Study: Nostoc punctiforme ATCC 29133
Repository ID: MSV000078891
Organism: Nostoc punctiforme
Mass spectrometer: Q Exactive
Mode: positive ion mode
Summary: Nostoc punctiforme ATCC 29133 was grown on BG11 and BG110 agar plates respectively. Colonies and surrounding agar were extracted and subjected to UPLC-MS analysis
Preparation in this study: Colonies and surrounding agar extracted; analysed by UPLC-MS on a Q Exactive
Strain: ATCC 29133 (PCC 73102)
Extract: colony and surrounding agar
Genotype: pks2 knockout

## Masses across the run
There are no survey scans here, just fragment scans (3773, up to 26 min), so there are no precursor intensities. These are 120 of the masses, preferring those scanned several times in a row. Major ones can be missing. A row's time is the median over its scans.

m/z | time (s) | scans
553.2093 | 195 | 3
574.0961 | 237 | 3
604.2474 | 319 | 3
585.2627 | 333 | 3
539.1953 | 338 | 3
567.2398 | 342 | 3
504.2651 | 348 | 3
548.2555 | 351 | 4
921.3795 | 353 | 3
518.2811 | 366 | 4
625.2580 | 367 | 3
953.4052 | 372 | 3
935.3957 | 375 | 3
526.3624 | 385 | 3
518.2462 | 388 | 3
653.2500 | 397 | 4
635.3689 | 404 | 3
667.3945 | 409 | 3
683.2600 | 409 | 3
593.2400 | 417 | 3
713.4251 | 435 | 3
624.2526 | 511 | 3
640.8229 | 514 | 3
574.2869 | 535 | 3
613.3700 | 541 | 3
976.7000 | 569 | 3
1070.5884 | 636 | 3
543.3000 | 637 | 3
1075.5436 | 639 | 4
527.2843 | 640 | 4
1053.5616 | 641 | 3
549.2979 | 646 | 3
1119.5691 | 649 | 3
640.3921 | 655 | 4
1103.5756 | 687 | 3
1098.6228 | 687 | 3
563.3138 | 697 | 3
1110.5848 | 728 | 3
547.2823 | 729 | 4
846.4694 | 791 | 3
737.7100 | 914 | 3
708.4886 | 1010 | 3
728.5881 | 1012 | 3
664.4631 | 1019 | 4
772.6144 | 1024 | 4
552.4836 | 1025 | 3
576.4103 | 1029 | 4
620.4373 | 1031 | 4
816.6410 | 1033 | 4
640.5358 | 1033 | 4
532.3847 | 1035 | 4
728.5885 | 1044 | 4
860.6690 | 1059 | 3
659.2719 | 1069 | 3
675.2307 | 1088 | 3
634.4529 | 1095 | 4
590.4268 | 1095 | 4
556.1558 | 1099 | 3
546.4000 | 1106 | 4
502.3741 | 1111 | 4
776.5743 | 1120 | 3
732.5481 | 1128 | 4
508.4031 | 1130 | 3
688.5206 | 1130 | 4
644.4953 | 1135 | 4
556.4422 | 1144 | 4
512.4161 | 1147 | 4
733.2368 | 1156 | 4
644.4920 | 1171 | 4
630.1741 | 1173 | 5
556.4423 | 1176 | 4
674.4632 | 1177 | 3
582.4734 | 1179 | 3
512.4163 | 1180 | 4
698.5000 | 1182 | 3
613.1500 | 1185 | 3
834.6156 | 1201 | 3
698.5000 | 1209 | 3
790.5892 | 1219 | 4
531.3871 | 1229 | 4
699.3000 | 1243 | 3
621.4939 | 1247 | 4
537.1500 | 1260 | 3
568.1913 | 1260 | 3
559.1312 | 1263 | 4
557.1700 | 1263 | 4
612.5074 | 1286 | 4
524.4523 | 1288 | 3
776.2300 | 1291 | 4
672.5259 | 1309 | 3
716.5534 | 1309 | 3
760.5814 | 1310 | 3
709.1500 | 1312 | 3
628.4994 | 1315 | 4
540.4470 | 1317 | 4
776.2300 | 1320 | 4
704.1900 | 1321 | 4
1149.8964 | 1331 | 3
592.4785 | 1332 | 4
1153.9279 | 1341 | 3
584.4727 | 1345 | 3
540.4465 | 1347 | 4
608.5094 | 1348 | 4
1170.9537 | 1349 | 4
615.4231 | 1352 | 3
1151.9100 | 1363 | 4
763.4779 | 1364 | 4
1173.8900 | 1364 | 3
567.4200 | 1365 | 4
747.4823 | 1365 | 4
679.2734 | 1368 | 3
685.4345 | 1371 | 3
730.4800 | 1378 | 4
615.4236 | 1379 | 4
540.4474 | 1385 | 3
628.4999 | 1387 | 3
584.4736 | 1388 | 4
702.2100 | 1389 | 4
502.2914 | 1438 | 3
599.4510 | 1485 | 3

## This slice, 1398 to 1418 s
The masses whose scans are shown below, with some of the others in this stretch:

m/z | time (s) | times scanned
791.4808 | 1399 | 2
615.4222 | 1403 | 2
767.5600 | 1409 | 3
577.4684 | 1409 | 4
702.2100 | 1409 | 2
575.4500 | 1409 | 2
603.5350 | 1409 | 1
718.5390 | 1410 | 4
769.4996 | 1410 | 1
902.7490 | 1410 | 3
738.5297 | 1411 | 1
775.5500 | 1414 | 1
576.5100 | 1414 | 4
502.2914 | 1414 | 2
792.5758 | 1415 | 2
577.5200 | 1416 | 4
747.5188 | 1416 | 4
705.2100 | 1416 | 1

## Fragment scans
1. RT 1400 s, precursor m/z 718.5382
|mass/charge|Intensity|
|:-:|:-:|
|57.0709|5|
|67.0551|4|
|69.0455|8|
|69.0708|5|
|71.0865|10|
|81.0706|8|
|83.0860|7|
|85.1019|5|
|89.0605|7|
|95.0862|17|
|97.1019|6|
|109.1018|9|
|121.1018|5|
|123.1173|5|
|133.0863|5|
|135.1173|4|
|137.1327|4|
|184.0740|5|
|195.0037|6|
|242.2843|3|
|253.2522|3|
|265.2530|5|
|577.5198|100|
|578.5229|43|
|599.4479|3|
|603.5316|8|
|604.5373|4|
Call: The ion is C39H77NO8P+. Likely class: Glycerophospholipids. A better scan would help confirm this.
Assigned peaks: 57.0709 C4H9+; 69.0708 C5H9+; 71.0865 C5H11+; 81.0706 C6H9+; 83.0860 C6H11+; 85.1019 C6H13+; 95.0862 C7H11+; 97.1019 C7H13+; 109.1018 C8H13+; 121.1018 C9H13+; 123.1173 C9H15+; 135.1173 C10H15+; 184.0740 C5H15NO4P+; 265.2530 C18H33O+; 577.5198 C37H69O4+; 604.5373 C38H70NO4+

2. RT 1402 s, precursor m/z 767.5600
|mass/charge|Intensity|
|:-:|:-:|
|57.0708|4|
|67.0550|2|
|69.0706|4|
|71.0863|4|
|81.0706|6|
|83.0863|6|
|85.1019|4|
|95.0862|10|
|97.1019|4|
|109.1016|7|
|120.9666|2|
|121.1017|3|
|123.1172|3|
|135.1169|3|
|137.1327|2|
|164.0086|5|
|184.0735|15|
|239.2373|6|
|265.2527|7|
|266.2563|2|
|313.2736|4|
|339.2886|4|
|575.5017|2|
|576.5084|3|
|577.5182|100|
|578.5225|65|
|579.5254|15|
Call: Small ions: 109.1016 C8H13+, 95.0862 C7H11+, 83.0863 C6H11+, 81.0706 C6H9+.

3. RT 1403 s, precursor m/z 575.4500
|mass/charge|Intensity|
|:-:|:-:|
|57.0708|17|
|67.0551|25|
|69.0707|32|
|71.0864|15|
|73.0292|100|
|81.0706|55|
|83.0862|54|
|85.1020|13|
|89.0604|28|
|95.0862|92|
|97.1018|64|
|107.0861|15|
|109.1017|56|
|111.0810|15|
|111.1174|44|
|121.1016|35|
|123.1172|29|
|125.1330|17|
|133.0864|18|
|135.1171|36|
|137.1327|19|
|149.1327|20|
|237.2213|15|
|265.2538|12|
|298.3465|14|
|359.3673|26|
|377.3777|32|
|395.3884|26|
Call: Losses from the precursor: C6H12O6 to 395.3884. Small ions: 149.1327 C11H17+, 137.1327 C10H17+, 135.1171 C10H15+, 125.1330 C9H17+, 123.1172 C9H15+, 121.1016 C9H13+, 111.1174 C8H15+, 109.1017 C8H13+, 107.0861 C8H11+, 97.1018 C7H13+, 95.0862 C7H11+, 89.0604 C4H9O2+, 85.1020 C6H13+, 83.0862 C6H11+, 81.0706 C6H9+, 73.0292 C3H5O2+, 71.0864 C5H11+, 69.0707 C5H9+, 67.0551 C5H7+, 57.0708 C4H9+. Possible markers: 89.0604 (polyethylene glycol unit). Candidate ion formulas, none certain: C32H63O8+ 0.36.

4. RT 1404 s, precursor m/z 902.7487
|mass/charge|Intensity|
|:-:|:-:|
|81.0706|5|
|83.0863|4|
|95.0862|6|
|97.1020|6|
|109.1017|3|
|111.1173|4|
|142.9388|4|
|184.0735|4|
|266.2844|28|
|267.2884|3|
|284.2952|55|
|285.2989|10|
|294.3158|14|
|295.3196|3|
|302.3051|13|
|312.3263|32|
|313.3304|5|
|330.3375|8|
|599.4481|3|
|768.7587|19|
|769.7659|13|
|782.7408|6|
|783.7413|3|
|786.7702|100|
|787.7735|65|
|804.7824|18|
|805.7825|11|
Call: Small ions: 97.1020 C7H13+, 95.0862 C7H11+.

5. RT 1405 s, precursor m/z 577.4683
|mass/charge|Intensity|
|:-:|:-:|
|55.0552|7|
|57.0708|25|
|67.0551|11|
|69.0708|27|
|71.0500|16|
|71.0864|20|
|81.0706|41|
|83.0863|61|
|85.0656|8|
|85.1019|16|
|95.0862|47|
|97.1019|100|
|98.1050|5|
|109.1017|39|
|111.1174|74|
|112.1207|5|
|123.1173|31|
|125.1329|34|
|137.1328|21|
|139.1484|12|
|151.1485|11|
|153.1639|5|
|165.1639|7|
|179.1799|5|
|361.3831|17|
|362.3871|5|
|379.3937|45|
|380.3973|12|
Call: Likely CC(O)CCCCCCCCCCCCCCCCCCCCCC(O)CCOC1OC(CO)C(O)C(O)C1O or a close isomer (C32H64O8, [M+H]+). Likely class: Fatty Acyls.
Ranked candidates for C32H64O8 [M+H]+: CC(O)CCCCCCCCCCCCCCCCCCCCCC(O)CCOC1OC(CO)C(O)C(O)C1O: 39%; something else: 61%
Assigned peaks: 55.0552 C4H7+; 57.0708 C4H9+; 67.0551 C5H7+; 69.0708 C5H9+; 71.0500 C4H7O+; 71.0864 C5H11+; 81.0706 C6H9+; 83.0863 C6H11+; 85.0656 C5H9O+; 85.1019 C6H13+; 95.0862 C7H11+; 97.1019 C7H13+; 109.1017 C8H13+; 111.1174 C8H15+; 123.1173 C9H15+; 125.1329 C9H17+; 137.1328 C10H17+; 139.1484 C10H19+; 151.1485 C11H19+; 153.1639 C11H21+; 165.1639 C12H21+; 179.1799 C13H23+; 379.3937 C26H51O+

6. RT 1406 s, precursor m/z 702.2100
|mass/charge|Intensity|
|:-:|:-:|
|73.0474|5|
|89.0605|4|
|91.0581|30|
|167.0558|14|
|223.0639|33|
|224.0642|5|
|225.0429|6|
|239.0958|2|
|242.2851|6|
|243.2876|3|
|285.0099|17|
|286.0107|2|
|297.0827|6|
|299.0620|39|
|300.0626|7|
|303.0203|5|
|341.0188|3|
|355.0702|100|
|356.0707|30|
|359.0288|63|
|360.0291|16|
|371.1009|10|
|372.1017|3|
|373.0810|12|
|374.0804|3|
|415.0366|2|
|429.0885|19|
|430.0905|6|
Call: Likely siloxane background ion.

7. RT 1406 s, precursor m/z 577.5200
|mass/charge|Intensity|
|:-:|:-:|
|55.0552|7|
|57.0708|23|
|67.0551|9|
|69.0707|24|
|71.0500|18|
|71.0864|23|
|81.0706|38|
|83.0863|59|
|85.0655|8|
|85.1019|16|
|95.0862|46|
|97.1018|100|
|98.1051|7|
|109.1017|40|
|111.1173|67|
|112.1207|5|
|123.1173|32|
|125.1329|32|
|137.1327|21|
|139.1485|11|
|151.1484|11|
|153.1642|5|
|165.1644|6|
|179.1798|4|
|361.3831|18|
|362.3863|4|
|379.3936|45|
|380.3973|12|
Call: The ion is C37H69O4+.
Assigned peaks: 55.0552 C4H7+; 57.0708 C4H9+; 67.0551 C5H7+; 69.0707 C5H9+; 71.0500 C4H7O+; 71.0864 C5H11+; 81.0706 C6H9+; 83.0863 C6H11+; 85.0655 C5H9O+; 85.1019 C6H13+; 95.0862 C7H11+; 97.1018 C7H13+; 109.1017 C8H13+; 111.1173 C8H15+; 123.1173 C9H15+; 125.1329 C9H17+; 137.1327 C10H17+; 139.1485 C10H19+; 151.1484 C11H19+; 153.1642 C11H21+; 165.1644 C12H21+; 361.3831 C26H49+; 379.3936 C26H51O+

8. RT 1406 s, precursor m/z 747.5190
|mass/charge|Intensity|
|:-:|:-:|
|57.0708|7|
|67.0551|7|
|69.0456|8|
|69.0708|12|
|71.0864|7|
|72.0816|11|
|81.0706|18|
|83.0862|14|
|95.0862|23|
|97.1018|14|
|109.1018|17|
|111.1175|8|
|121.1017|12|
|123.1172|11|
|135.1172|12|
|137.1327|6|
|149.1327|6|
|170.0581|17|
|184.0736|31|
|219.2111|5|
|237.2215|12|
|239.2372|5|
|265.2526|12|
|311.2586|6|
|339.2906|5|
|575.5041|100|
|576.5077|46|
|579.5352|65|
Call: Small ions: 149.1327 C11H17+, 137.1327 C10H17+, 135.1172 C10H15+, 123.1172 C9H15+, 121.1017 C9H13+, 111.1175 C8H15+, 109.1018 C8H13+, 97.1018 C7H13+, 95.0862 C7H11+, 83.0862 C6H11+, 81.0706 C6H9+, 72.0816 C4H10N+, 71.0864 C5H11+, 69.0708 C5H9+, 69.0456 C3H5N2+, 67.0551 C5H7+, 57.0708 C4H9+.

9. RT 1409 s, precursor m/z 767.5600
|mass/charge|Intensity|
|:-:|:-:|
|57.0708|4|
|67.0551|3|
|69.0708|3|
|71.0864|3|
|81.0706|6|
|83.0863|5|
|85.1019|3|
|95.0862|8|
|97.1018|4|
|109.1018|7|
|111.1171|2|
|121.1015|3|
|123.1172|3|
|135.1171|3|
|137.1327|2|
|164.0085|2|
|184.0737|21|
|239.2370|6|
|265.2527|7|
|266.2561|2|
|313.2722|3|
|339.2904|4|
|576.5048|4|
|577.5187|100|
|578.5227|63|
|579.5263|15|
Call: Small ions: 109.1018 C8H13+, 95.0862 C7H11+, 83.0863 C6H11+, 81.0706 C6H9+.

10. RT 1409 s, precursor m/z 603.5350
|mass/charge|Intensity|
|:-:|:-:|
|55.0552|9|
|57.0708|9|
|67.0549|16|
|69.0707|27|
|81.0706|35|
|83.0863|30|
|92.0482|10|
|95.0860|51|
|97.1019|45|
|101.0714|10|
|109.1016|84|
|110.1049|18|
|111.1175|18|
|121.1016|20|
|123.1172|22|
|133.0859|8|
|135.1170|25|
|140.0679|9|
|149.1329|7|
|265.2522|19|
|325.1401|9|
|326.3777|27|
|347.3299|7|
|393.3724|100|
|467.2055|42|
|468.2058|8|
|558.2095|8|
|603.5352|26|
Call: Ion formula probably C39H71O4+.
Assigned peaks: 55.0552 C4H7+; 57.0708 C4H9+; 67.0549 C5H7+; 69.0707 C5H9+; 81.0706 C6H9+; 83.0863 C6H11+; 95.0860 C7H11+; 97.1019 C7H13+; 109.1016 C8H13+; 111.1175 C8H15+; 121.1016 C9H13+; 123.1172 C9H15+; 135.1170 C10H15+; 149.1329 C11H17+; 265.2522 C18H33O+; 393.3724 C26H49O2+; 603.5352 C39H71O4+ (precursor)

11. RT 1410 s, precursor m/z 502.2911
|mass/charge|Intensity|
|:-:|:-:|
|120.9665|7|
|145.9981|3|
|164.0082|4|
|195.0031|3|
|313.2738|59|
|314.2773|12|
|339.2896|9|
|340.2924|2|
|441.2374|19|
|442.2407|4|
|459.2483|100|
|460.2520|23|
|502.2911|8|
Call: C23H46NO7P, [M+Na]+: LPE 18:1 or an isomer (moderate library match). (lysophosphatidylethanolamine).
Assigned peaks: 145.9981 C2H6NNaO3P+; 164.0082 C2H8NNaO4P+; 195.0031 C3H9NaO6P+; 441.2374 C21H39NaO6P+ (C2H7NO lost); 459.2483 C21H41NaO7P+ (C2H5N lost); 502.2911 C23H46NNaO7P+ (precursor)

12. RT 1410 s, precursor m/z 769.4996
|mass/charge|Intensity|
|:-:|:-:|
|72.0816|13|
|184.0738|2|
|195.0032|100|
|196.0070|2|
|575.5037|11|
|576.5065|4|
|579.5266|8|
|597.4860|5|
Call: Ion C40H75NaO10P+, likely [M+Na]+ of C40H75O10P; structure open. Likely class: Glycerophospholipids.
Assigned peaks: 195.0032 C3H9NaO6P+

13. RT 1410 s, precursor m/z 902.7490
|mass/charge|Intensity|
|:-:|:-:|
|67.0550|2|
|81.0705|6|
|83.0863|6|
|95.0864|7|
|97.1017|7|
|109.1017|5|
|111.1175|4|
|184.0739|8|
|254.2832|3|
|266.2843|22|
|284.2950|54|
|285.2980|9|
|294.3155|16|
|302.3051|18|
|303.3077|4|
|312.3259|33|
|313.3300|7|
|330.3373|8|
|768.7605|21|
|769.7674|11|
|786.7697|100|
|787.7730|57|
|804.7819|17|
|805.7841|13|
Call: Small ions: 109.1017 C8H13+, 97.1017 C7H13+, 95.0864 C7H11+, 83.0863 C6H11+, 81.0705 C6H9+.

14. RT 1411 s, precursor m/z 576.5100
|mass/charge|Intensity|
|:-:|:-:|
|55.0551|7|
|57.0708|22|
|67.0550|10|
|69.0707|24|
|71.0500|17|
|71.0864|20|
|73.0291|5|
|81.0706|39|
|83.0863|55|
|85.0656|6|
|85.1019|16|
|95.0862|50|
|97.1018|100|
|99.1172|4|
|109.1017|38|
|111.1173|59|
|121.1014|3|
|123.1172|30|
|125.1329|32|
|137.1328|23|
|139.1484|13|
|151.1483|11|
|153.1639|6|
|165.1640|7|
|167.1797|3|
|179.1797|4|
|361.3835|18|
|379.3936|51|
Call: Small ions: 153.1639 C11H21+, 151.1483 C11H19+, 139.1484 C10H19+, 137.1328 C10H17+, 125.1329 C9H17+, 123.1172 C9H15+, 111.1173 C8H15+, 109.1017 C8H13+, 97.1018 C7H13+, 95.0862 C7H11+, 85.1019 C6H13+, 83.0863 C6H11+, 81.0706 C6H9+, 71.0864 C5H11+, 71.0500 C4H7O+, 69.0707 C5H9+, 67.0550 C5H7+, 57.0708 C4H9+, 55.0551 C4H7+. Candidate ion formulas, none certain: C35H66N3O3+ 0.33; C40H66NO+ 0.14.

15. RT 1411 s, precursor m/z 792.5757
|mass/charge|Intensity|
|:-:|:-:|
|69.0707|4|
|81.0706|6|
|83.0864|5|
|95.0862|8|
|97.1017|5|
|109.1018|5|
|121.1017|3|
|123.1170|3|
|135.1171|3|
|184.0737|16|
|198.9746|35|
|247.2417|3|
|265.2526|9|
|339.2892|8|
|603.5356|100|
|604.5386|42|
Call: Ion formula probably C42H83NO10P+. Likely class: Glycerophospholipids.
Assigned peaks: 81.0706 C6H9+; 83.0864 C6H11+; 95.0862 C7H11+; 97.1017 C7H13+; 109.1018 C8H13+; 184.0737 C5H15NO4P+; 265.2526 C18H33O+; 339.2892 C21H39O3+; 603.5356 C39H71O4+

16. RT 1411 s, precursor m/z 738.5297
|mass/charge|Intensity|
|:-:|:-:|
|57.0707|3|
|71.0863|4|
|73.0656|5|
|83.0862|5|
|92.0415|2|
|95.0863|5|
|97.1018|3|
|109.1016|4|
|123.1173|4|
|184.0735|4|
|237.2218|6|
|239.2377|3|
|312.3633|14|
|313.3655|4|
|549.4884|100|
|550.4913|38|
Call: Level 3: PG 32:1 | C38H73O10P | [M+NH4]+.
Assigned peaks: 71.0863 C5H11+; 73.0656 C4H9O+; 83.0862 C6H11+; 95.0863 C7H11+; 109.1016 C8H13+; 237.2218 C16H29O+; 312.3633 C21H46N+; 549.4884 C35H65O4+

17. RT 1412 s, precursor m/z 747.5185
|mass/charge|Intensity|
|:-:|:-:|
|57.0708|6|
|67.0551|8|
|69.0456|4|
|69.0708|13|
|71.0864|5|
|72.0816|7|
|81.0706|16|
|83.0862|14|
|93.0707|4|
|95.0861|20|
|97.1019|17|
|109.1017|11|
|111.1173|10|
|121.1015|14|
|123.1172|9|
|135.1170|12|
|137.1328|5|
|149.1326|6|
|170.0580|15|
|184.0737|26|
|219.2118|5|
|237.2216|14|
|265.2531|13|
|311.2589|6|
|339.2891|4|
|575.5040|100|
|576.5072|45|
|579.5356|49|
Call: Ion C40H76O10P+, likely [M+H]+ of C40H75O10P; structure open. Likely class: Glycerophospholipids.
Assigned peaks: 57.0708 C4H9+; 67.0551 C5H7+; 69.0708 C5H9+; 71.0864 C5H11+; 81.0706 C6H9+; 83.0862 C6H11+; 95.0861 C7H11+; 97.1019 C7H13+; 109.1017 C8H13+; 111.1173 C8H15+; 121.1015 C9H13+; 123.1172 C9H15+; 135.1170 C10H15+; 137.1328 C10H17+; 149.1326 C11H17+; 170.0580 C8H10O4+•; 219.2118 C16H27+; 237.2216 C16H29O+; 265.2531 C18H33O+; 311.2589 C19H35O3+; 339.2891 C21H39O3+; 575.5040 C37H67O4+; 579.5356 C37H71O4+

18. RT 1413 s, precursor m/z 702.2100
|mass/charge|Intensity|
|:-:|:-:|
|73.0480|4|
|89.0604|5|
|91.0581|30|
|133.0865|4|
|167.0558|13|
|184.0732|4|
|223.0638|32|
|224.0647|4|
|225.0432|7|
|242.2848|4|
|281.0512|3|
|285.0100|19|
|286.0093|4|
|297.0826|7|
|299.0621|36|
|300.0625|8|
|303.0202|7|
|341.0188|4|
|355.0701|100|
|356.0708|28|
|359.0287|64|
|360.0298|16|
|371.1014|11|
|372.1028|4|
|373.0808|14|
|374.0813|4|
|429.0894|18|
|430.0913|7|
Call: Likely siloxane background ion.

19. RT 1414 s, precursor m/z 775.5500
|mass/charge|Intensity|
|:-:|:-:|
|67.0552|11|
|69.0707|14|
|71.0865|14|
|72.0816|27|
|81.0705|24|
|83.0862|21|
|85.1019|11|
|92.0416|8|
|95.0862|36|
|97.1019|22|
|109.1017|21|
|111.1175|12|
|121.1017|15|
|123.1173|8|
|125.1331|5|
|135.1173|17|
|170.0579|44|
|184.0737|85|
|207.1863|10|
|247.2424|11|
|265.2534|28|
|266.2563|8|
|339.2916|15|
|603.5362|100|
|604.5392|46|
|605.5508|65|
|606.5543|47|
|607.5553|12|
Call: Small ions: 135.1173 C10H15+, 123.1173 C9H15+, 121.1017 C9H13+, 111.1175 C8H15+, 109.1017 C8H13+, 97.1019 C7H13+, 95.0862 C7H11+, 85.1019 C6H13+, 83.0862 C6H11+, 81.0705 C6H9+, 72.0816 C4H10N+, 71.0865 C5H11+, 69.0707 C5H9+, 67.0552 C5H7+.

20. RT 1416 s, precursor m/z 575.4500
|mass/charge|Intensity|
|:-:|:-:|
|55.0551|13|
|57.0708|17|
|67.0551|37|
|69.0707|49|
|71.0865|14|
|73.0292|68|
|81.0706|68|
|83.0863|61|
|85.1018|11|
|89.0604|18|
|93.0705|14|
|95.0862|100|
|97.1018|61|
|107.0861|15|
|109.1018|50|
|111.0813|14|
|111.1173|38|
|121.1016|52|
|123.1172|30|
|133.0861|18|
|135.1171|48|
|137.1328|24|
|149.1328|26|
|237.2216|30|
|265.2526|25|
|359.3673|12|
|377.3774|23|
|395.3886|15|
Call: Losses from the precursor: C6H12O6 to 395.3886. Small ions: 149.1328 C11H17+, 137.1328 C10H17+, 135.1171 C10H15+, 123.1172 C9H15+, 121.1016 C9H13+, 111.1173 C8H15+, 109.1018 C8H13+, 107.0861 C8H11+, 97.1018 C7H13+, 95.0862 C7H11+, 93.0705 C7H9+, 89.0604 C4H9O2+, 85.1018 C6H13+, 83.0863 C6H11+, 81.0706 C6H9+, 73.0292 C3H5O2+, 71.0865 C5H11+, 69.0707 C5H9+, 67.0551 C5H7+, 57.0708 C4H9+, 55.0551 C4H7+. Possible markers: 89.0604 (polyethylene glycol unit). Candidate ion formulas, none certain: C32H63O8+ 0.41.

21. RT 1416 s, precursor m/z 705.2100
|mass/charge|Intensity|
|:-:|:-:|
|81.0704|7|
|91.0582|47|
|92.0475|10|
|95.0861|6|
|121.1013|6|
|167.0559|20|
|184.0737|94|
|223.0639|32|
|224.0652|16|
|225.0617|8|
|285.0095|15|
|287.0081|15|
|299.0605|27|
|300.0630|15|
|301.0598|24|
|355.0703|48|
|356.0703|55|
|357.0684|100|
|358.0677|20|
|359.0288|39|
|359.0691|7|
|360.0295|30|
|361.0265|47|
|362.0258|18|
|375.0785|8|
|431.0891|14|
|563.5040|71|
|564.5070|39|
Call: Small ions: 121.1013 C9H13+, 95.0861 C7H11+, 81.0704 C6H9+.

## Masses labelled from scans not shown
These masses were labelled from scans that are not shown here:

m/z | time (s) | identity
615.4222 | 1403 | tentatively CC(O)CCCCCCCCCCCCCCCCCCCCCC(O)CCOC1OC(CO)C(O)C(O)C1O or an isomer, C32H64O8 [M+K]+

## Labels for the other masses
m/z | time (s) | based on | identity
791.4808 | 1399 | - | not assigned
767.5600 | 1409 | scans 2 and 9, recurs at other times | not assigned (perhaps background, or a peak's tail)
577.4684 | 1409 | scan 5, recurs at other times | likely CC(O)CCCCCCCCCCCCCCCCCCCCCC(O)CCOC1OC(CO)C(O)C(O)C1O or an isomer, C32H64O8 [M+H]+ (perhaps background, or a peak's tail)
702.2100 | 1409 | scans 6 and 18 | probably a siloxane background ion
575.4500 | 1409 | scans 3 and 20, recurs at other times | not assigned (perhaps background, or a peak's tail)
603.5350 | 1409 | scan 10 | tentatively C39H71O4+
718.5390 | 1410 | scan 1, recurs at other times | probably C39H77NO8P+ (perhaps background, or a peak's tail)
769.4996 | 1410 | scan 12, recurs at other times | probably C40H75O10P [M+Na]+ (perhaps background, or a peak's tail)
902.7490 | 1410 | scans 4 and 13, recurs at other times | not assigned (perhaps background, or a peak's tail)
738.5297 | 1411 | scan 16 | PG 32:1 or its isomer BMP, C38H73O10P [M+NH4]+
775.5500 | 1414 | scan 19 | not assigned
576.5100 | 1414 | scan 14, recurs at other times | not assigned (perhaps background, or a peak's tail)
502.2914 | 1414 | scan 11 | tentatively LPE 18:1 or an isomer, C23H46NO7P [M+Na]+
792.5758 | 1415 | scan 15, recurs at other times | tentatively C42H83NO10P+ (perhaps background, or a peak's tail)
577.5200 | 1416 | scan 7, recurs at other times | C37H69O4+ (perhaps background, or a peak's tail)
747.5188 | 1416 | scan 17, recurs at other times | probably C40H75O10P [M+H]+ (perhaps background, or a peak's tail)
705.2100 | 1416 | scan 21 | not assigned